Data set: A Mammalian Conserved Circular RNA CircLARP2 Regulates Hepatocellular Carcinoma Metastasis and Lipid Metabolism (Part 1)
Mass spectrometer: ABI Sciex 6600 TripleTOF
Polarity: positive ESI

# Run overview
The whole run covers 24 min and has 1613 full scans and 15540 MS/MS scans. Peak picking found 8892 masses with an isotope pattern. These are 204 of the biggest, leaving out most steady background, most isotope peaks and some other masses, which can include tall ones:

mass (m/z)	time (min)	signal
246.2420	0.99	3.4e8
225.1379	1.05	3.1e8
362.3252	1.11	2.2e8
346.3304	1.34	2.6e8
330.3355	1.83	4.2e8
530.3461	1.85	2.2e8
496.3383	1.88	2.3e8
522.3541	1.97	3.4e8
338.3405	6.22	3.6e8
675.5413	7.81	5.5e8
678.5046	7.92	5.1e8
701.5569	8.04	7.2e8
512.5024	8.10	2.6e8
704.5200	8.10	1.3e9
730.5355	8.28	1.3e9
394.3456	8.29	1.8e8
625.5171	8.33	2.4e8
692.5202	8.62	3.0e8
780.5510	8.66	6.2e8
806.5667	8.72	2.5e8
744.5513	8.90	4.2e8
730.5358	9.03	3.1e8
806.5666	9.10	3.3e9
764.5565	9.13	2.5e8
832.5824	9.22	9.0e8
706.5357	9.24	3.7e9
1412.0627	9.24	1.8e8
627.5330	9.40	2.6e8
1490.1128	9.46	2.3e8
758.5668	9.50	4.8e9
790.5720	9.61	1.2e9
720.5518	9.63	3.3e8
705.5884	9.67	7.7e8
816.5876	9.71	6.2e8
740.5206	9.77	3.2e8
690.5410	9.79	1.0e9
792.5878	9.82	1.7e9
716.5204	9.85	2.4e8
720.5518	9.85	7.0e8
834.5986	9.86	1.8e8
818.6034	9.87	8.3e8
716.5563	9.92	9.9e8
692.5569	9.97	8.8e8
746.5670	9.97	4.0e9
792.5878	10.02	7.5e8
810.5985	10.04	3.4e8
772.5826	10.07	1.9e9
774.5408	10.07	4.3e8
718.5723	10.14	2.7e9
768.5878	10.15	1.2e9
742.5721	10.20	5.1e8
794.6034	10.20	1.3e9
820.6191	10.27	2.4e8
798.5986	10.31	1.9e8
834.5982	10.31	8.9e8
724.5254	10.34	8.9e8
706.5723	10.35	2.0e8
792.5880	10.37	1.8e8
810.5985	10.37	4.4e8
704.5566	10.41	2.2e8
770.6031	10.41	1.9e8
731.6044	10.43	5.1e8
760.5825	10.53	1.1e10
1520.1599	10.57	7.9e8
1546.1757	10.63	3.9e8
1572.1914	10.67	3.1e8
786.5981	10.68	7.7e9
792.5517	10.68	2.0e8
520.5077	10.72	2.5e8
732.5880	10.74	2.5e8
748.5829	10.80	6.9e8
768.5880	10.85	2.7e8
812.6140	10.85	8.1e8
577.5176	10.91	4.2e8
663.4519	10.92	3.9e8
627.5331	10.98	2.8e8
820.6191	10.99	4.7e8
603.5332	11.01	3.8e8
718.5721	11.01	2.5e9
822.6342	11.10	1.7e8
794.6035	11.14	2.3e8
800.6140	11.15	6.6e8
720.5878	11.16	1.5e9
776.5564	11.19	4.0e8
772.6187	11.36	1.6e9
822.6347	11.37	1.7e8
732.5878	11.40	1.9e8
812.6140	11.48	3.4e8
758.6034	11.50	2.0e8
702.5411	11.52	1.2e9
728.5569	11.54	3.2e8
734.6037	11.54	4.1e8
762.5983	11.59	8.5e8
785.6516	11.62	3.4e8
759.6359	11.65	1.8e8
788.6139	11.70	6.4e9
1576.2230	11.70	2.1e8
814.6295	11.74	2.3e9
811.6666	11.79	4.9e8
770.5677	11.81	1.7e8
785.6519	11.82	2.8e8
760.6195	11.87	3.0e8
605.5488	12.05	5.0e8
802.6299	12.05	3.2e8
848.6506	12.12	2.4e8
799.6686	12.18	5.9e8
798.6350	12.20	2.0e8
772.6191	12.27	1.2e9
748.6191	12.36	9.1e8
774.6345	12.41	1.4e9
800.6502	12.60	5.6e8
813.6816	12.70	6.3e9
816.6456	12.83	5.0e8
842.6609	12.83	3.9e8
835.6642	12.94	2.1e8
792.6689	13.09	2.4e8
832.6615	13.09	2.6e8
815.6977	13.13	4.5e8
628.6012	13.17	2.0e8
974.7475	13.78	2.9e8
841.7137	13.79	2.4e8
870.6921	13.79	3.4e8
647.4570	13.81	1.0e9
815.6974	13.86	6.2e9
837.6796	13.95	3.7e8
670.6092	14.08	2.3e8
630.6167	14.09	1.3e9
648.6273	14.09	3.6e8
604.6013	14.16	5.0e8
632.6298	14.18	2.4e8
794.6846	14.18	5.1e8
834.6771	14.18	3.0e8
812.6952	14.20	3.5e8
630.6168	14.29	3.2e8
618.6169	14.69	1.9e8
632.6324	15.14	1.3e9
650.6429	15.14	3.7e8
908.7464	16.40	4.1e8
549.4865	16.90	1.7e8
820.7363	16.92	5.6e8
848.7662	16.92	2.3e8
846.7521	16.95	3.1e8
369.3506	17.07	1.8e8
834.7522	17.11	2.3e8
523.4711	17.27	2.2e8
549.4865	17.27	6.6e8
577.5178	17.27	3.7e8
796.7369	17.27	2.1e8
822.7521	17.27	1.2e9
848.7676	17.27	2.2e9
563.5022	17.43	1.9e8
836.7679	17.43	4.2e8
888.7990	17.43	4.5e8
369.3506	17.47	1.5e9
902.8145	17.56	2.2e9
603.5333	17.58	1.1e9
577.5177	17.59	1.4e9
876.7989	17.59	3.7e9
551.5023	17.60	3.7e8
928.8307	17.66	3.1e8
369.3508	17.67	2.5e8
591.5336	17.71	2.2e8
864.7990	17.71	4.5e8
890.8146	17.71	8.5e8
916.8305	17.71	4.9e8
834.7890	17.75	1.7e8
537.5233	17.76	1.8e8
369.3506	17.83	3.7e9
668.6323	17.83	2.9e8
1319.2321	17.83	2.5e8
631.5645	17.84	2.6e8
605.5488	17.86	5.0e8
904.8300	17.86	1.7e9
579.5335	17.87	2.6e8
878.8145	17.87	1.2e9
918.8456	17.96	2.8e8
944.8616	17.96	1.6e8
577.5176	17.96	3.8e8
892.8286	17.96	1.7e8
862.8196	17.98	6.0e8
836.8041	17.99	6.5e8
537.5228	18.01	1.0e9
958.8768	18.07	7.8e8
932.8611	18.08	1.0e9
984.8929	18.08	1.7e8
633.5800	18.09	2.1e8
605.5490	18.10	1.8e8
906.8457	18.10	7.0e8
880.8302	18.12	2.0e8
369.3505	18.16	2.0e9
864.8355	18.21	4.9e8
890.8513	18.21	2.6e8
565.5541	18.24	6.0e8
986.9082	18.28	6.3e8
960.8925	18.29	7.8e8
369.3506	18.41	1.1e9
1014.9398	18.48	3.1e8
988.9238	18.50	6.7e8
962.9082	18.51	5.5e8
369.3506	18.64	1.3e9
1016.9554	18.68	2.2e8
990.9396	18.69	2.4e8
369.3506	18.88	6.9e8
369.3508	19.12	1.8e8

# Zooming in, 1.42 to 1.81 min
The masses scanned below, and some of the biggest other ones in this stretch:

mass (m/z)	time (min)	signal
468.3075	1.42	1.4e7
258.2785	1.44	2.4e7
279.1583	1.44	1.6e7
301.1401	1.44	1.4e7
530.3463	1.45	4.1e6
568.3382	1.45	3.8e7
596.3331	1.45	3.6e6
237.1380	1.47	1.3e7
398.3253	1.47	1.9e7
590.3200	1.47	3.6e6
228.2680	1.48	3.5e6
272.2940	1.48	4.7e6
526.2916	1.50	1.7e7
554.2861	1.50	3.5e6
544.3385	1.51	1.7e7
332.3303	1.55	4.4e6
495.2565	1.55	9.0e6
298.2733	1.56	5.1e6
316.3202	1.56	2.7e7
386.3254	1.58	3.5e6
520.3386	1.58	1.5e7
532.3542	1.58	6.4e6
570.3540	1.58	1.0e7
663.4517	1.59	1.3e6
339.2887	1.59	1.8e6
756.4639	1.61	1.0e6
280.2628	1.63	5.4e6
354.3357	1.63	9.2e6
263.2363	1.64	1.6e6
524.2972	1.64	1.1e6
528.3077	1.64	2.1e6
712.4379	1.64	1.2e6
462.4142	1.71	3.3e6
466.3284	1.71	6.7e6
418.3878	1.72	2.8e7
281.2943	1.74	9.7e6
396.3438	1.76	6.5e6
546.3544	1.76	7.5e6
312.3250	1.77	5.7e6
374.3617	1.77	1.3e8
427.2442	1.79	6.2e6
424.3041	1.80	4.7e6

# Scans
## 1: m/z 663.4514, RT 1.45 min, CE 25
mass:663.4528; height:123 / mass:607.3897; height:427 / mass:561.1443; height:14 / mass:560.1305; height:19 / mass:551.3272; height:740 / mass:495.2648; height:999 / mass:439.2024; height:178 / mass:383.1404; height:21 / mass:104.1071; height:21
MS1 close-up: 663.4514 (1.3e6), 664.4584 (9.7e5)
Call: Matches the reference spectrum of Tris(2,4-di-tert-butylphenyl)phosphate. Formula C42H63O4P, ion [M+H]+, structure CC(C)(C)c1ccc(OP(=O)(Oc2ccc(C(C)(C)C)cc2C(C)(C)C)Oc2ccc(C(C)(C)C)cc2C(C)(C)C)c(C(C)(C)C)c1. Compound class: Organic acids and derivatives / Organic phosphoric acids and derivatives.
Peaks: m/z 663.4528 C42H64O4P+ (precursor) | m/z 607.3897 C38H56O4P+ (C4H8 lost) | m/z 551.3272 C34H48O4P+ (C8H16 lost) | m/z 495.2648 C30H40O4P+ (C12H24 lost) | m/z 439.2024 C26H32O4P+ | m/z 383.1404 C22H24O4P+

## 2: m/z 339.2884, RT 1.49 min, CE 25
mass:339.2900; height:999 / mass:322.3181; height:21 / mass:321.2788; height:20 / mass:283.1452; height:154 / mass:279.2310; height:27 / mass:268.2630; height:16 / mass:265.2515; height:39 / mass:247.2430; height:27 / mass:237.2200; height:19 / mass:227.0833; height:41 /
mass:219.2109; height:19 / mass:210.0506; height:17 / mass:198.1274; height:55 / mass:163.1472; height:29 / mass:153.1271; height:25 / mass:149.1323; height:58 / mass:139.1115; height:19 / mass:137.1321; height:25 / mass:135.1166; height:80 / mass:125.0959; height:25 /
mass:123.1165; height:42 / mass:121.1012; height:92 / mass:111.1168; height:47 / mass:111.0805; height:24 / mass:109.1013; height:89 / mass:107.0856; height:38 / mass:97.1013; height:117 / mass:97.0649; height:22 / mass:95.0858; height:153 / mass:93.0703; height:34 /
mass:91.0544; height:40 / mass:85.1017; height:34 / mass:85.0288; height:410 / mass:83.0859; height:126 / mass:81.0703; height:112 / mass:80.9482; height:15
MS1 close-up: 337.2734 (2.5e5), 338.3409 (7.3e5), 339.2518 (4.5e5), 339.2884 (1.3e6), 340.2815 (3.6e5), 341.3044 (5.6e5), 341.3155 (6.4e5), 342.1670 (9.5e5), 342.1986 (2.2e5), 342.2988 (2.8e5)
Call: The ion is C21H39O3+. Estimated probability 0.97.
Peaks: m/z 339.2900 C21H39O3+ (precursor) | m/z 321.2788 C21H37O2+ (H2O lost) | m/z 247.2430 C18H31+ (C3H8O3 lost) | m/z 219.2109 C16H27+ (C5H12O3 lost) | m/z 163.1472 C12H19+ (C9H20O3 lost) | m/z 153.1271 C10H17O+ (C11H22O2 lost) | m/z 149.1323 C11H17+ (C10H22O3 lost) | m/z 139.1115 C9H15O+ | m/z 137.1321 C10H17+ | m/z 135.1166 C10H15+ | m/z 125.0959 C8H13O+ | m/z 123.1165 C9H15+ | m/z 121.1012 C9H13+ | m/z 111.1168 C8H15+ | m/z 111.0805 C7H11O+ | m/z 109.1013 C8H13+ | m/z 107.0856 C8H11+ | m/z 97.1013 C7H13+ | m/z 97.0649 C6H9O+ | m/z 95.0858 C7H11+ | m/z 93.0703 C7H9+ | m/z 91.0544 C7H7+ | m/z 85.1017 C6H13+ | m/z 85.0288 C4H5O2+ | m/z 83.0859 C6H11+ | m/z 81.0703 C6H9+

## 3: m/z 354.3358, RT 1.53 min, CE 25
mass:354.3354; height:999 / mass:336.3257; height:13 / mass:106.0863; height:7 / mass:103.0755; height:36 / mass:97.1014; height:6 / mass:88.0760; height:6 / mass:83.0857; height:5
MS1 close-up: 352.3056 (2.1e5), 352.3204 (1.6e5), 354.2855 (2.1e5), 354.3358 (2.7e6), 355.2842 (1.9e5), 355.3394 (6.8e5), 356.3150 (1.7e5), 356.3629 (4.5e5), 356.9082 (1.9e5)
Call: Best ion formula, uncertain: C22H44NO2+. Estimated probability 0.66.
Peaks: m/z 354.3354 C22H44NO2+ (precursor) | m/z 336.3257 C22H42NO+ (H2O lost) | m/z 106.0863 C4H12NO2+ | m/z 103.0755 C5H11O2+ | m/z 97.1014 C7H13+ | m/z 88.0760 C4H10NO+ | m/z 83.0857 C6H11+

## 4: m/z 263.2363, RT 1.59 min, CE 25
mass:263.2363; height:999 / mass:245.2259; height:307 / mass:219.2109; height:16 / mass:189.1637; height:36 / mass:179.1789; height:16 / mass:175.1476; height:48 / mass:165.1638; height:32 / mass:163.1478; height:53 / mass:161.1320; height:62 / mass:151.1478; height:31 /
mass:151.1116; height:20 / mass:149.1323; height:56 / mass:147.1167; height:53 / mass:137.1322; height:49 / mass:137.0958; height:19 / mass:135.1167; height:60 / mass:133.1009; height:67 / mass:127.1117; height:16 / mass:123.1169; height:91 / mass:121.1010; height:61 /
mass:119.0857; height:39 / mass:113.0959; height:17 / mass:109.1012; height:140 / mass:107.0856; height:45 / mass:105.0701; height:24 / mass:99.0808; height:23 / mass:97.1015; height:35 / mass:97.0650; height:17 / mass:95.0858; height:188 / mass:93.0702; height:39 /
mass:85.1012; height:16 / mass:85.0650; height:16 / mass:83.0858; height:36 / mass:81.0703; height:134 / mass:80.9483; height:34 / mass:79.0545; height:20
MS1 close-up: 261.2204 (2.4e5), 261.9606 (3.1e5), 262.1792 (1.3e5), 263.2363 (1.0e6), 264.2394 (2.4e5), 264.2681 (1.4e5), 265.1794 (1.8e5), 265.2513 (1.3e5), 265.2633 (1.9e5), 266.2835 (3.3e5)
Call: The ion is C18H31O+. Estimated probability 1.00. Likely class: Fatty Acyls.
Peaks: m/z 263.2363 C18H31O+ (precursor) | m/z 245.2259 C18H29+ (H2O lost) | m/z 219.2109 C16H27+ (C2H4O lost) | m/z 189.1637 C14H21+ (C4H10O lost) | m/z 179.1789 C13H23+ (C5H8O lost) | m/z 175.1476 C13H19+ (C5H12O lost) | m/z 165.1638 C12H21+ (C6H10O lost) | m/z 163.1478 C12H19+ (C6H12O lost) | m/z 161.1320 C12H17+ (C6H14O lost) | m/z 151.1478 C11H19+ (C7H12O lost) | m/z 151.1116 C10H15O+ (C8H16 lost) | m/z 149.1323 C11H17+ (C7H14O lost) | m/z 147.1167 C11H15+ (C7H16O lost) | m/z 137.1322 C10H17+ (C8H14O lost) | m/z 137.0958 C9H13O+ (C9H18 lost) | m/z 135.1167 C10H15+ (C8H16O lost) | m/z 133.1009 C10H13+ (C8H18O lost) | m/z 127.1117 C8H15O+ (C10H16 lost) | m/z 123.1169 C9H15+ (C9H16O lost) | m/z 121.1010 C9H13+ (C9H18O lost) | m/z 119.0857 C9H11+ (C9H20O lost) | m/z 113.0959 C7H13O+ (C11H18 lost) | m/z 109.1012 C8H13+ (C10H18O lost) | m/z 107.0856 C8H11+ (C10H20O lost) | m/z 105.0701 C8H9+ (C10H22O lost) | m/z 99.0808 C6H11O+ (C12H20 lost) | m/z 97.1015 C7H13+ (C11H18O lost) | m/z 97.0650 C6H9O+ (C12H22 lost) | m/z 95.0858 C7H11+ (C11H20O lost) | m/z 93.0702 C7H9+ (C11H22O lost) | m/z 85.1012 C6H13+ (C12H18O lost) | m/z 85.0650 C5H9O+ (C13H22 lost) | m/z 83.0858 C6H11+ (C12H20O lost) | m/z 81.0703 C6H9+ (C12H22O lost) | m/z 79.0545 C6H7+ (C12H24O lost)

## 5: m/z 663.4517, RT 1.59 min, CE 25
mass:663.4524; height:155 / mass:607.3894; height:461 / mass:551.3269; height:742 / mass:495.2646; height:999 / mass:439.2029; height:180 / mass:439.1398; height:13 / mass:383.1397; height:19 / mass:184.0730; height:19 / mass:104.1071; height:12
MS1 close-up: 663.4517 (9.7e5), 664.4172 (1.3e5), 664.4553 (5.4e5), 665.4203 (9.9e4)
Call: C42H63O4P, seen as [M+H]+. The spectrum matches Tris(2,4-di-tert-butylphenyl)phosphate, O(c1ccc(C(C)(C)C)cc1C(C)(C)C)P(=O)(Oc1ccc(C(C)(C)C)cc1C(C)(C)C)Oc1ccc(C(C)(C)C)cc1C(C)(C)C (MSI level 2). (Organic acids and derivatives > Organic phosphoric acids and derivatives).
Peaks: m/z 663.4524 C42H64O4P+ (precursor) | m/z 607.3894 C38H56O4P+ (C4H8 lost) | m/z 551.3269 C34H48O4P+ (C8H16 lost) | m/z 495.2646 C30H40O4P+ (C12H24 lost) | m/z 439.2029 C26H32O4P+ | m/z 383.1397 C22H24O4P+

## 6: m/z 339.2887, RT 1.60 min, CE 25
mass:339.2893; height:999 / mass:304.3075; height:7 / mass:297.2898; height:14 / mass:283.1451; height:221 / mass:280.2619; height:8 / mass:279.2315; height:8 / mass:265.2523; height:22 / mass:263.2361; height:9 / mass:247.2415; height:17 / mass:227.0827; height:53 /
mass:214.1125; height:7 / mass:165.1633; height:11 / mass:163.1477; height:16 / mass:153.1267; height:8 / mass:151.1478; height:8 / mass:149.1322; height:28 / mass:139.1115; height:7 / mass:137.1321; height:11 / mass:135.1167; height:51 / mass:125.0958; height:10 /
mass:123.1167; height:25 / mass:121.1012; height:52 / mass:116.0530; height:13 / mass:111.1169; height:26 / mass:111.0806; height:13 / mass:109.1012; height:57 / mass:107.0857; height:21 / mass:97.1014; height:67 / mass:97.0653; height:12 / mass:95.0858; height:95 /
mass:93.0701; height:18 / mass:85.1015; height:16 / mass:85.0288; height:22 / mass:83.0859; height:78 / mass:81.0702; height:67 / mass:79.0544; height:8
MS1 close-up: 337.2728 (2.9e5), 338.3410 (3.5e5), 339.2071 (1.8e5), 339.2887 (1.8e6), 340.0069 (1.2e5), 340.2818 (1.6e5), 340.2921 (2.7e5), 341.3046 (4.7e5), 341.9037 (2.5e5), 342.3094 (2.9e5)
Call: The ion is C21H39O3+. Estimated probability 0.97.
Peaks: m/z 339.2893 C21H39O3+ (precursor) | m/z 265.2523 C18H33O+ (C3H6O2 lost) | m/z 247.2415 C18H31+ (C3H8O3 lost) | m/z 165.1633 C12H21+ (C9H18O3 lost) | m/z 163.1477 C12H19+ (C9H20O3 lost) | m/z 149.1322 C11H17+ (C10H22O3 lost) | m/z 137.1321 C10H17+ | m/z 135.1167 C10H15+ | m/z 125.0958 C8H13O+ | m/z 123.1167 C9H15+ | m/z 121.1012 C9H13+ | m/z 111.1169 C8H15+ | m/z 111.0806 C7H11O+ | m/z 109.1012 C8H13+ | m/z 107.0857 C8H11+ | m/z 97.1014 C7H13+ | m/z 97.0653 C6H9O+ | m/z 95.0858 C7H11+ | m/z 93.0701 C7H9+ | m/z 85.1015 C6H13+ | m/z 85.0288 C4H5O2+ | m/z 83.0859 C6H11+ | m/z 81.0702 C6H9+

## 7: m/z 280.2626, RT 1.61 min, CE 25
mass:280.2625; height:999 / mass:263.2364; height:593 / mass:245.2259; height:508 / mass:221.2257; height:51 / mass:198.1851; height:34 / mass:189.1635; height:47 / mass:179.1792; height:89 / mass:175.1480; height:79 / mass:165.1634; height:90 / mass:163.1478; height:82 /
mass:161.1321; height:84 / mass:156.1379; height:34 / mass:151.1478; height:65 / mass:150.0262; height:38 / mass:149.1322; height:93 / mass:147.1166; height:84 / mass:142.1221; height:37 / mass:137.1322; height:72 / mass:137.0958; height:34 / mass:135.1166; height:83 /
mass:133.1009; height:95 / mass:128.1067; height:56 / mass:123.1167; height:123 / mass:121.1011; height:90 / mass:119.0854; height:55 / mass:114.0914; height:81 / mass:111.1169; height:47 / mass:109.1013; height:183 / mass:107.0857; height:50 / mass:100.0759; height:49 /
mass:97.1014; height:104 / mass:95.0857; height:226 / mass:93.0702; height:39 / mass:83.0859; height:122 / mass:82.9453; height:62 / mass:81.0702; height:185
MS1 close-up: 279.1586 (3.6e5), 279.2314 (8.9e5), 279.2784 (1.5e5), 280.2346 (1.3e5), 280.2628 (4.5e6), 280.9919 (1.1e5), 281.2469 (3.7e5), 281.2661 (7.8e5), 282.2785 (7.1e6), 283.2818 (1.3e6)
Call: The ion is C18H34NO+. Estimated probability 1.00.
Peaks: m/z 280.2625 C18H34NO+ (precursor) | m/z 263.2364 C18H31O+ (NH3 lost) | m/z 245.2259 C18H29+ (H2O + NH3 lost) | m/z 221.2257 C16H29+ (C2H5NO lost) | m/z 198.1851 C12H24NO+ (C6H10 lost) | m/z 179.1792 C13H23+ (C5H11NO lost) | m/z 165.1634 C12H21+ (C6H13NO lost) | m/z 163.1478 C12H19+ (C6H15NO lost) | m/z 156.1379 C9H18NO+ (C9H16 lost) | m/z 151.1478 C11H19+ (C7H15NO lost) | m/z 149.1322 C11H17+ (C7H17NO lost) | m/z 147.1166 C11H15+ | m/z 142.1221 C8H16NO+ (C10H18 lost) | m/z 137.1322 C10H17+ (C8H17NO lost) | m/z 137.0958 C9H13O+ (C9H21N lost) | m/z 135.1166 C10H15+ (C8H19NO lost) | m/z 133.1009 C10H13+ | m/z 128.1067 C7H14NO+ (C11H20 lost) | m/z 123.1167 C9H15+ (C9H19NO lost) | m/z 121.1011 C9H13+ (C9H21NO lost) | m/z 119.0854 C9H11+ | m/z 114.0914 C6H12NO+ (C12H22 lost) | m/z 111.1169 C8H15+ (C10H19NO lost) | m/z 109.1013 C8H13+ (C10H21NO lost) | m/z 107.0857 C8H11+ (C10H23NO lost) | m/z 100.0759 C5H10NO+ (C13H24 lost) | m/z 97.1014 C7H13+ (C11H21NO lost) | m/z 95.0857 C7H11+ (C11H23NO lost) | m/z 93.0702 C7H9+ (C11H25NO lost) | m/z 83.0859 C6H11+ (C12H23NO lost) | m/z 81.0702 C6H9+ (C12H25NO lost)

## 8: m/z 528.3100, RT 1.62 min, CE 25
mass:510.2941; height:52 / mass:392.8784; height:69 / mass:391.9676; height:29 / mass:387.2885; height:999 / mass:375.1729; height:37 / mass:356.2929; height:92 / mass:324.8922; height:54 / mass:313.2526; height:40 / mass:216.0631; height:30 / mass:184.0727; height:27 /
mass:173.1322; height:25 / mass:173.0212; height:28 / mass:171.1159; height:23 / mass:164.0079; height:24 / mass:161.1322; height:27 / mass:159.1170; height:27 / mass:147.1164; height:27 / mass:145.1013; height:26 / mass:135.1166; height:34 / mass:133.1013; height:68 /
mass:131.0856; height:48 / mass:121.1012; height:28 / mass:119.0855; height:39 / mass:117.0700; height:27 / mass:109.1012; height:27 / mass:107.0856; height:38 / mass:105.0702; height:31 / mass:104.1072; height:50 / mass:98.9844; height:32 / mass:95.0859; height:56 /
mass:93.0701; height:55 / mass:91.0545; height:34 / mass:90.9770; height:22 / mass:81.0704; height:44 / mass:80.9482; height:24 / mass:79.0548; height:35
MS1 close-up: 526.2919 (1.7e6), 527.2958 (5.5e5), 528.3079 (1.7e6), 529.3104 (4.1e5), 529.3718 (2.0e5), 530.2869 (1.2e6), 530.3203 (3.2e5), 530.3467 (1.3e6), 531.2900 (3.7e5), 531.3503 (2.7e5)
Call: Formula candidates: C34H42NO4+, score 0.67. If C34H42NO4+: assigned ions: 313.2526 C22H33O+, 133.1013 C10H13+, 131.0856 C10H11+, 104.1072 C5H14NO+, 95.0859 C7H11+, 93.0701 C7H9+, 81.0704 C6H9+.

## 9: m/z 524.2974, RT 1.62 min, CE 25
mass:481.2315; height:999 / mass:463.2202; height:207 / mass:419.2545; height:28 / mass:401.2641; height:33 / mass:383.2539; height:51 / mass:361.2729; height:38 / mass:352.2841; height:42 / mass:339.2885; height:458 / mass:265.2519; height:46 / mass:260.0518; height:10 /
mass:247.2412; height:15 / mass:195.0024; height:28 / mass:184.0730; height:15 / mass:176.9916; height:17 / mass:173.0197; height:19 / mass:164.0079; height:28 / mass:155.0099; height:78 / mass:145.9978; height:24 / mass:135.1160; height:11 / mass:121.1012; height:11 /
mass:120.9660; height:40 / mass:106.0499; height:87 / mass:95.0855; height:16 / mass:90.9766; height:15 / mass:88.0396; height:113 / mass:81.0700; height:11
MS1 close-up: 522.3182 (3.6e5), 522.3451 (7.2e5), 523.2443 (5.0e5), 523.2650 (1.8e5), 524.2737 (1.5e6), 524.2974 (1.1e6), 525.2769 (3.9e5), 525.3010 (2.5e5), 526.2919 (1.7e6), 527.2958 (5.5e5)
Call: The ion is C24H47NO9P+. Much of the strong signal is not assigned to this ion. The spectrum may be mixed.

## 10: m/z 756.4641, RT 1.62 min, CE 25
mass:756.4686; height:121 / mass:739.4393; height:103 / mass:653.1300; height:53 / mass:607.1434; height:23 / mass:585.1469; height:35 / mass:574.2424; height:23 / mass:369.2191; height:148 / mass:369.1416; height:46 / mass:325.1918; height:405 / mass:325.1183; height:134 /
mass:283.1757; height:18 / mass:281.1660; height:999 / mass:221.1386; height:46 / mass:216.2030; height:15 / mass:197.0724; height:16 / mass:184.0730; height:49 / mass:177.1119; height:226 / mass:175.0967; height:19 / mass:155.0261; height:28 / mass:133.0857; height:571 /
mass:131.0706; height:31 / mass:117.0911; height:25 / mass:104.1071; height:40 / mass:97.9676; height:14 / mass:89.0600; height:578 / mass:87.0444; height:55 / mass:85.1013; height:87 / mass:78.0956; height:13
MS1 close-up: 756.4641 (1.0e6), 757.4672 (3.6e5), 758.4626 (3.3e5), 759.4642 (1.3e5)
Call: Mass differences fit NH3 to 739.4393. Fragments with one fitting formula: 133.0857 C6H13O3+, 89.0600 C4H9O2+, 87.0444 C4H7O2+, 85.1013 C6H13+. Possible markers: 133.0857 (polyethylene glycol unit), 89.0600 (polyethylene glycol unit).

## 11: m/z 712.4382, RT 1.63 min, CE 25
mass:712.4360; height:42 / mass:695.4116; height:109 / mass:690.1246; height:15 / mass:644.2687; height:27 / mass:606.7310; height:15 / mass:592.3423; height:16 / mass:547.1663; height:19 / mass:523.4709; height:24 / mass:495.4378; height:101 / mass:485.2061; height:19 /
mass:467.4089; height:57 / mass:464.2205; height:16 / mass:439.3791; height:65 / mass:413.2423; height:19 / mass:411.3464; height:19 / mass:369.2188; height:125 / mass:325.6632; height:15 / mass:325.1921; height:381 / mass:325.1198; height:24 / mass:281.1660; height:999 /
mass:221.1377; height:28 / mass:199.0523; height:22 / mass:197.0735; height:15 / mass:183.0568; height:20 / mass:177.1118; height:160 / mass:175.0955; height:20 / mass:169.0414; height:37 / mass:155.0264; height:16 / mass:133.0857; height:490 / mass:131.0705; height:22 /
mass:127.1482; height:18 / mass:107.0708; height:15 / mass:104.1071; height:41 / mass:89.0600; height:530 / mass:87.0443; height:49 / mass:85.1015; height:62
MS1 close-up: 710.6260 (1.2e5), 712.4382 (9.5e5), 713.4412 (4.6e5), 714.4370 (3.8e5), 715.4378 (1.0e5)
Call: Formula candidates: C34H67NO12P+, score 0.84. If C34H67NO12P+: fragment formulas: 695.4116 C34H64O12P+, 467.4089 C29H55O4+, 439.3791 C27H51O4+, 369.2188 C20H34O4P+, 325.1921 C18H30O3P+, 177.1118 C8H17O4+, 133.0857 C6H13O3+, 104.1071 C5H14NO+, 89.0600 C4H9O2+, 87.0443 C4H7O2+, 85.1015 C6H13+.

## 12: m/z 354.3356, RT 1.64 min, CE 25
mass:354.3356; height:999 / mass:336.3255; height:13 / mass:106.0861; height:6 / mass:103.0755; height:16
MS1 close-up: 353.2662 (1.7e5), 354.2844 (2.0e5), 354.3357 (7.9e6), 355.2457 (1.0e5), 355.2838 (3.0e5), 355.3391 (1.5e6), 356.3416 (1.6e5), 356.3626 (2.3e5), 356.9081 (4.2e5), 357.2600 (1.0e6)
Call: Best ion formula, uncertain: C22H44NO2+. Estimated probability 0.66.
Peaks: m/z 354.3356 C22H44NO2+ (precursor) | m/z 336.3255 C22H42NO+ (H2O lost) | m/z 106.0861 C4H12NO2+ | m/z 103.0755 C5H11O2+

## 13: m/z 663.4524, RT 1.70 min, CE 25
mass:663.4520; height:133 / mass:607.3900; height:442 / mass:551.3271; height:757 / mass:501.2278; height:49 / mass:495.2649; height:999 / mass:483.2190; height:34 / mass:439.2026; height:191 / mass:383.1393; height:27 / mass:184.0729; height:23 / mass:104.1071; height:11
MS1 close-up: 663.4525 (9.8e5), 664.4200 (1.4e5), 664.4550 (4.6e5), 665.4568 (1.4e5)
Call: [M+H]+ of Tris(2,4-di-tert-butylphenyl)phosphate (C42H63O4P); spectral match. CC(C)(C)c1ccc(OP(=O)(Oc2ccc(C(C)(C)C)cc2C(C)(C)C)Oc2ccc(C(C)(C)C)cc2C(C)(C)C)c(C(C)(C)C)c1. Class: Organic acids and derivatives / Organic phosphoric acids and derivatives.
Peaks: m/z 663.4520 C42H64O4P+ (precursor) | m/z 607.3900 C38H56O4P+ (C4H8 lost) | m/z 551.3271 C34H48O4P+ (C8H16 lost) | m/z 495.2649 C30H40O4P+ (C12H24 lost) | m/z 439.2026 C26H32O4P+

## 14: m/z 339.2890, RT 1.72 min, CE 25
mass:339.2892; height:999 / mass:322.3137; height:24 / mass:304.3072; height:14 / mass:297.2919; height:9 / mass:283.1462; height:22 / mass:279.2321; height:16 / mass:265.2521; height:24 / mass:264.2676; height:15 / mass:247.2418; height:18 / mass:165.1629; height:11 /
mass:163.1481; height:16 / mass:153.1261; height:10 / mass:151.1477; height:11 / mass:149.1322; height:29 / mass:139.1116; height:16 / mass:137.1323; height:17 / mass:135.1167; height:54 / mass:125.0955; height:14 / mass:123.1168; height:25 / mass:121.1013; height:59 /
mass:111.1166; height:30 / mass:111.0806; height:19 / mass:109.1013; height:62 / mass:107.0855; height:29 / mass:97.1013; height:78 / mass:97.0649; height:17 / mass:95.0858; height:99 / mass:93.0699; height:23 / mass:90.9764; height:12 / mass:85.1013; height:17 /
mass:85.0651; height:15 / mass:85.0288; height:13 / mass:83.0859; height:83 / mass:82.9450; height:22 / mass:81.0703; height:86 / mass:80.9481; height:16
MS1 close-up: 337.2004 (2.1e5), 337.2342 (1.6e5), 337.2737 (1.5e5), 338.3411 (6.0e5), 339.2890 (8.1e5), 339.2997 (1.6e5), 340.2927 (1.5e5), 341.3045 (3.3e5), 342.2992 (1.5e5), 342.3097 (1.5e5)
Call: The ion is C21H39O3+. Estimated probability 1.00. Likely class: Glycerolipids.
Peaks: m/z 339.2892 C21H39O3+ (precursor) | m/z 279.2321 C18H31O2+ (C3H8O lost) | m/z 265.2521 C18H33O+ (C3H6O2 lost) | m/z 247.2418 C18H31+ (C3H8O3 lost) | m/z 165.1629 C12H21+ (C9H18O3 lost) | m/z 163.1481 C12H19+ (C9H20O3 lost) | m/z 151.1477 C11H19+ (C10H20O3 lost) | m/z 149.1322 C11H17+ (C10H22O3 lost) | m/z 139.1116 C9H15O+ | m/z 137.1323 C10H17+ | m/z 135.1167 C10H15+ | m/z 125.0955 C8H13O+ | m/z 123.1168 C9H15+ | m/z 121.1013 C9H13+ | m/z 111.1166 C8H15+ | m/z 111.0806 C7H11O+ | m/z 109.1013 C8H13+ | m/z 107.0855 C8H11+ | m/z 97.1013 C7H13+ | m/z 97.0649 C6H9O+ | m/z 95.0858 C7H11+ | m/z 93.0699 C7H9+ | m/z 85.1013 C6H13+ | m/z 85.0651 C5H9O+ | m/z 85.0288 C4H5O2+ | m/z 83.0859 C6H11+ | m/z 81.0703 C6H9+

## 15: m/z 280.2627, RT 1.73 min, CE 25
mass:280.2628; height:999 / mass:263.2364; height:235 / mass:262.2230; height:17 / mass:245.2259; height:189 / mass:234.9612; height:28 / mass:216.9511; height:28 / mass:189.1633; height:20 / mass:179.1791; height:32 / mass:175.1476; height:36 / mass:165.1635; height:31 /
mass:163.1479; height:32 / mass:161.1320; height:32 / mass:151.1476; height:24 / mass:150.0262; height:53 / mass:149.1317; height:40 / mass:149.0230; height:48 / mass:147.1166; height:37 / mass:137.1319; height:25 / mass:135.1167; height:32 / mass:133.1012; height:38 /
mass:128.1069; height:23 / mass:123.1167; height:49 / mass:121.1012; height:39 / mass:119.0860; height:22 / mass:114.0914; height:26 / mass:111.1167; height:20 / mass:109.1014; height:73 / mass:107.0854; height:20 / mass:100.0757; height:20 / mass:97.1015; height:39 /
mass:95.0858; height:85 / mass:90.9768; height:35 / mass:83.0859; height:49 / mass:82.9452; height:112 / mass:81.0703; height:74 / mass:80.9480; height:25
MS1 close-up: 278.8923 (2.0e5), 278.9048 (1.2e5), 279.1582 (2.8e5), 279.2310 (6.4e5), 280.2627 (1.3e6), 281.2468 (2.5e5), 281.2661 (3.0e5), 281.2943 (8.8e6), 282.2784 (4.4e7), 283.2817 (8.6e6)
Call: Probably FA 18:2 amide, C18H33NO, as [M+H]+. Estimated probability 0.82.
Peaks: m/z 280.2628 C18H34NO+ (precursor) | m/z 263.2364 C18H31O+ (NH3 lost) | m/z 245.2259 C18H29+ (H2O + NH3 lost) | m/z 179.1791 C13H23+ (C5H11NO lost) | m/z 165.1635 C12H21+ (C6H13NO lost) | m/z 163.1479 C12H19+ (C6H15NO lost) | m/z 151.1476 C11H19+ (C7H15NO lost) | m/z 149.1317 C11H17+ (C7H17NO lost) | m/z 147.1166 C11H15+ | m/z 137.1319 C10H17+ (C8H17NO lost) | m/z 135.1167 C10H15+ (C8H19NO lost) | m/z 133.1012 C10H13+ | m/z 128.1069 C7H14NO+ (C11H20 lost) | m/z 123.1167 C9H15+ (C9H19NO lost) | m/z 121.1012 C9H13+ (C9H21NO lost) | m/z 119.0860 C9H11+ | m/z 114.0914 C6H12NO+ (C12H22 lost) | m/z 111.1167 C8H15+ (C10H19NO lost) | m/z 109.1014 C8H13+ (C10H21NO lost) | m/z 107.0854 C8H11+ (C10H23NO lost) | m/z 100.0757 C5H10NO+ (C13H24 lost) | m/z 97.1015 C7H13+ (C11H21NO lost) | m/z 95.0858 C7H11+ (C11H23NO lost) | m/z 83.0859 C6H11+ (C12H23NO lost) | m/z 81.0703 C6H9+ (C12H25NO lost)

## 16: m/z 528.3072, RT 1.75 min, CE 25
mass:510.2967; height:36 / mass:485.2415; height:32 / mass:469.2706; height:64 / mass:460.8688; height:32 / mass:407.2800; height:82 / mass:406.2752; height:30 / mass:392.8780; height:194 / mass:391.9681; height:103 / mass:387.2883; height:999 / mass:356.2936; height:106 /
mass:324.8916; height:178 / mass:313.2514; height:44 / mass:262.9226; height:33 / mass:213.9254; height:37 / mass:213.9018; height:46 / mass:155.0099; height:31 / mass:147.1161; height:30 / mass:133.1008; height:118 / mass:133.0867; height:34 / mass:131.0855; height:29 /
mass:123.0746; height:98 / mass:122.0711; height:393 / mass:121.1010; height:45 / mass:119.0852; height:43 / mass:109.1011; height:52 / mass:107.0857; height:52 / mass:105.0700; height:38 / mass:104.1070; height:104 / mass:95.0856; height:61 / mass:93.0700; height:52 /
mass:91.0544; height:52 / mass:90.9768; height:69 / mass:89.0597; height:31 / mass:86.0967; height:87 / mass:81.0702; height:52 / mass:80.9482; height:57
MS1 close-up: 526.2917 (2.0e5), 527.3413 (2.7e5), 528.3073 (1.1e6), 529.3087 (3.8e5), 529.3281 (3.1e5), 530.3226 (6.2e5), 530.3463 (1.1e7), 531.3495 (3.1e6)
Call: LPE 22:5, C27H46NO7P, [M+H]+; lysophosphatidylethanolamine by its class-specific fragments.
Peaks: m/z 469.2706 C25H42O6P+ (C2H5NO lost) | m/z 387.2883 C25H39O3+ (C2H8NO4P lost) | m/z 133.1008 C10H13+ | m/z 121.1010 C9H13+ | m/z 119.0852 C9H11+ | m/z 109.1011 C8H13+ | m/z 107.0857 C8H11+ | m/z 95.0856 C7H11+ | m/z 93.0700 C7H9+ | m/z 91.0544 C7H7+ | m/z 81.0702 C6H9+

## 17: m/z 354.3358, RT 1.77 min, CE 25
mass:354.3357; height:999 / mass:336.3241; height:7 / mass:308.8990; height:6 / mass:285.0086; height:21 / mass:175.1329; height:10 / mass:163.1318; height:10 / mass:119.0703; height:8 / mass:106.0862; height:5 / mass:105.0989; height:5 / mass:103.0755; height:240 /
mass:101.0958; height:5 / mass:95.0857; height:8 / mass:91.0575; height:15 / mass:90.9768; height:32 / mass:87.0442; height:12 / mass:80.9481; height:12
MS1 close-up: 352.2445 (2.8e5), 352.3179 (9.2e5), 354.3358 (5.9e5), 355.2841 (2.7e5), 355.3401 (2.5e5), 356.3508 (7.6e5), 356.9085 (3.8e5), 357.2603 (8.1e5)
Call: The ion is C22H44NO2+. This scan alone may not settle the call. Estimated probability 0.95.
Peaks: m/z 354.3357 C22H44NO2+ (precursor) | m/z 103.0755 C5H11O2+ | m/z 87.0442 C4H7O2+

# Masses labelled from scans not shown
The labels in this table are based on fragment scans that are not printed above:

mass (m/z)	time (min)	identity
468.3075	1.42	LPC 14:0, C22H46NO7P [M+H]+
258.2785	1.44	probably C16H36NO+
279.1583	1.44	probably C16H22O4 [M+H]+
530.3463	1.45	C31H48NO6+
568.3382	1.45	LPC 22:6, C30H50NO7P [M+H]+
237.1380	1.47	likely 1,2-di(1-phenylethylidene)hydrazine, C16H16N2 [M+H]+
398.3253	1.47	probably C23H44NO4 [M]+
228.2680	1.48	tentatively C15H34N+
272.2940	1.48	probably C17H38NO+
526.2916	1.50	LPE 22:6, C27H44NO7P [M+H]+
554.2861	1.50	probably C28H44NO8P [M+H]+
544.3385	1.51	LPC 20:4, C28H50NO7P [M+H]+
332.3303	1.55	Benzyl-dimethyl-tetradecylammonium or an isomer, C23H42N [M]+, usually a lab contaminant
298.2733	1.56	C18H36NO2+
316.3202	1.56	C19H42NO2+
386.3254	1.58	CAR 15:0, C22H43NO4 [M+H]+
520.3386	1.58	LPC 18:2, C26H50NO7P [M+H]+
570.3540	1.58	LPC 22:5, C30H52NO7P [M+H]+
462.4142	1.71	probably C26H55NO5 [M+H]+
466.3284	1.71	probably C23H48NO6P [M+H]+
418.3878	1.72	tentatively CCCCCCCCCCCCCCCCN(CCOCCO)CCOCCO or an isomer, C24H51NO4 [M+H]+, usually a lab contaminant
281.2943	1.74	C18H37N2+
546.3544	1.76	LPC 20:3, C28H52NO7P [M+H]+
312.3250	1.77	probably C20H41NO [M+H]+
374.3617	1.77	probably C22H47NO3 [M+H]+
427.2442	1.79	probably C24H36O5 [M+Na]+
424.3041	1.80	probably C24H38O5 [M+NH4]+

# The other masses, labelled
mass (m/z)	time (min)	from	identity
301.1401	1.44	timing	probably [M+Na]+ of the molecule that gives 279.1583 (C16H22O4)
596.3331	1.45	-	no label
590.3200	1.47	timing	probably [M+Na]+ of the molecule that gives 568.3382 (LPC 22:6)
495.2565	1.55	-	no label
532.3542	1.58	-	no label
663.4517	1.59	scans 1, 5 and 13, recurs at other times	putatively Tris(2,4-di-tert-butylphenyl)phosphate, C42H63O4P [M+H]+, usually a lab contaminant (perhaps background, or a peak's tail)
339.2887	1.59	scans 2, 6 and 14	C21H39O3+
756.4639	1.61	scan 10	no label
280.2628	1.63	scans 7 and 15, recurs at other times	likely FA 18:2 amide, C18H33NO [M+H]+ (perhaps background, or a peak's tail)
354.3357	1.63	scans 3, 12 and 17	tentatively C22H44NO2+
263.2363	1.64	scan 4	C18H31O+
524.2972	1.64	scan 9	probably C24H47NO9P+ (the spectrum may be mixed)
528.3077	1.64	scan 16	LPE 22:5, C27H46NO7P [M+H]+
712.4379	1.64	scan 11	no label
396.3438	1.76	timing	probably [M+Na]+ of the molecule that gives 374.3617 (C22H47NO3)

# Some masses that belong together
- At 1.44 min, 2 masses probably come from one molecule, C16H22O4: 279.1583 [M+H]+ and 301.1401 [M+Na]+.
- At 1.45 min, 2 masses probably come from one molecule, LPC 22:6 (C30H50NO7P): 568.3382 [M+H]+ and 590.3200 [M+Na]+.
- At 1.77 min, 2 masses probably come from one molecule, C22H47NO3: 374.3617 [M+H]+ and 396.3438 [M+Na]+.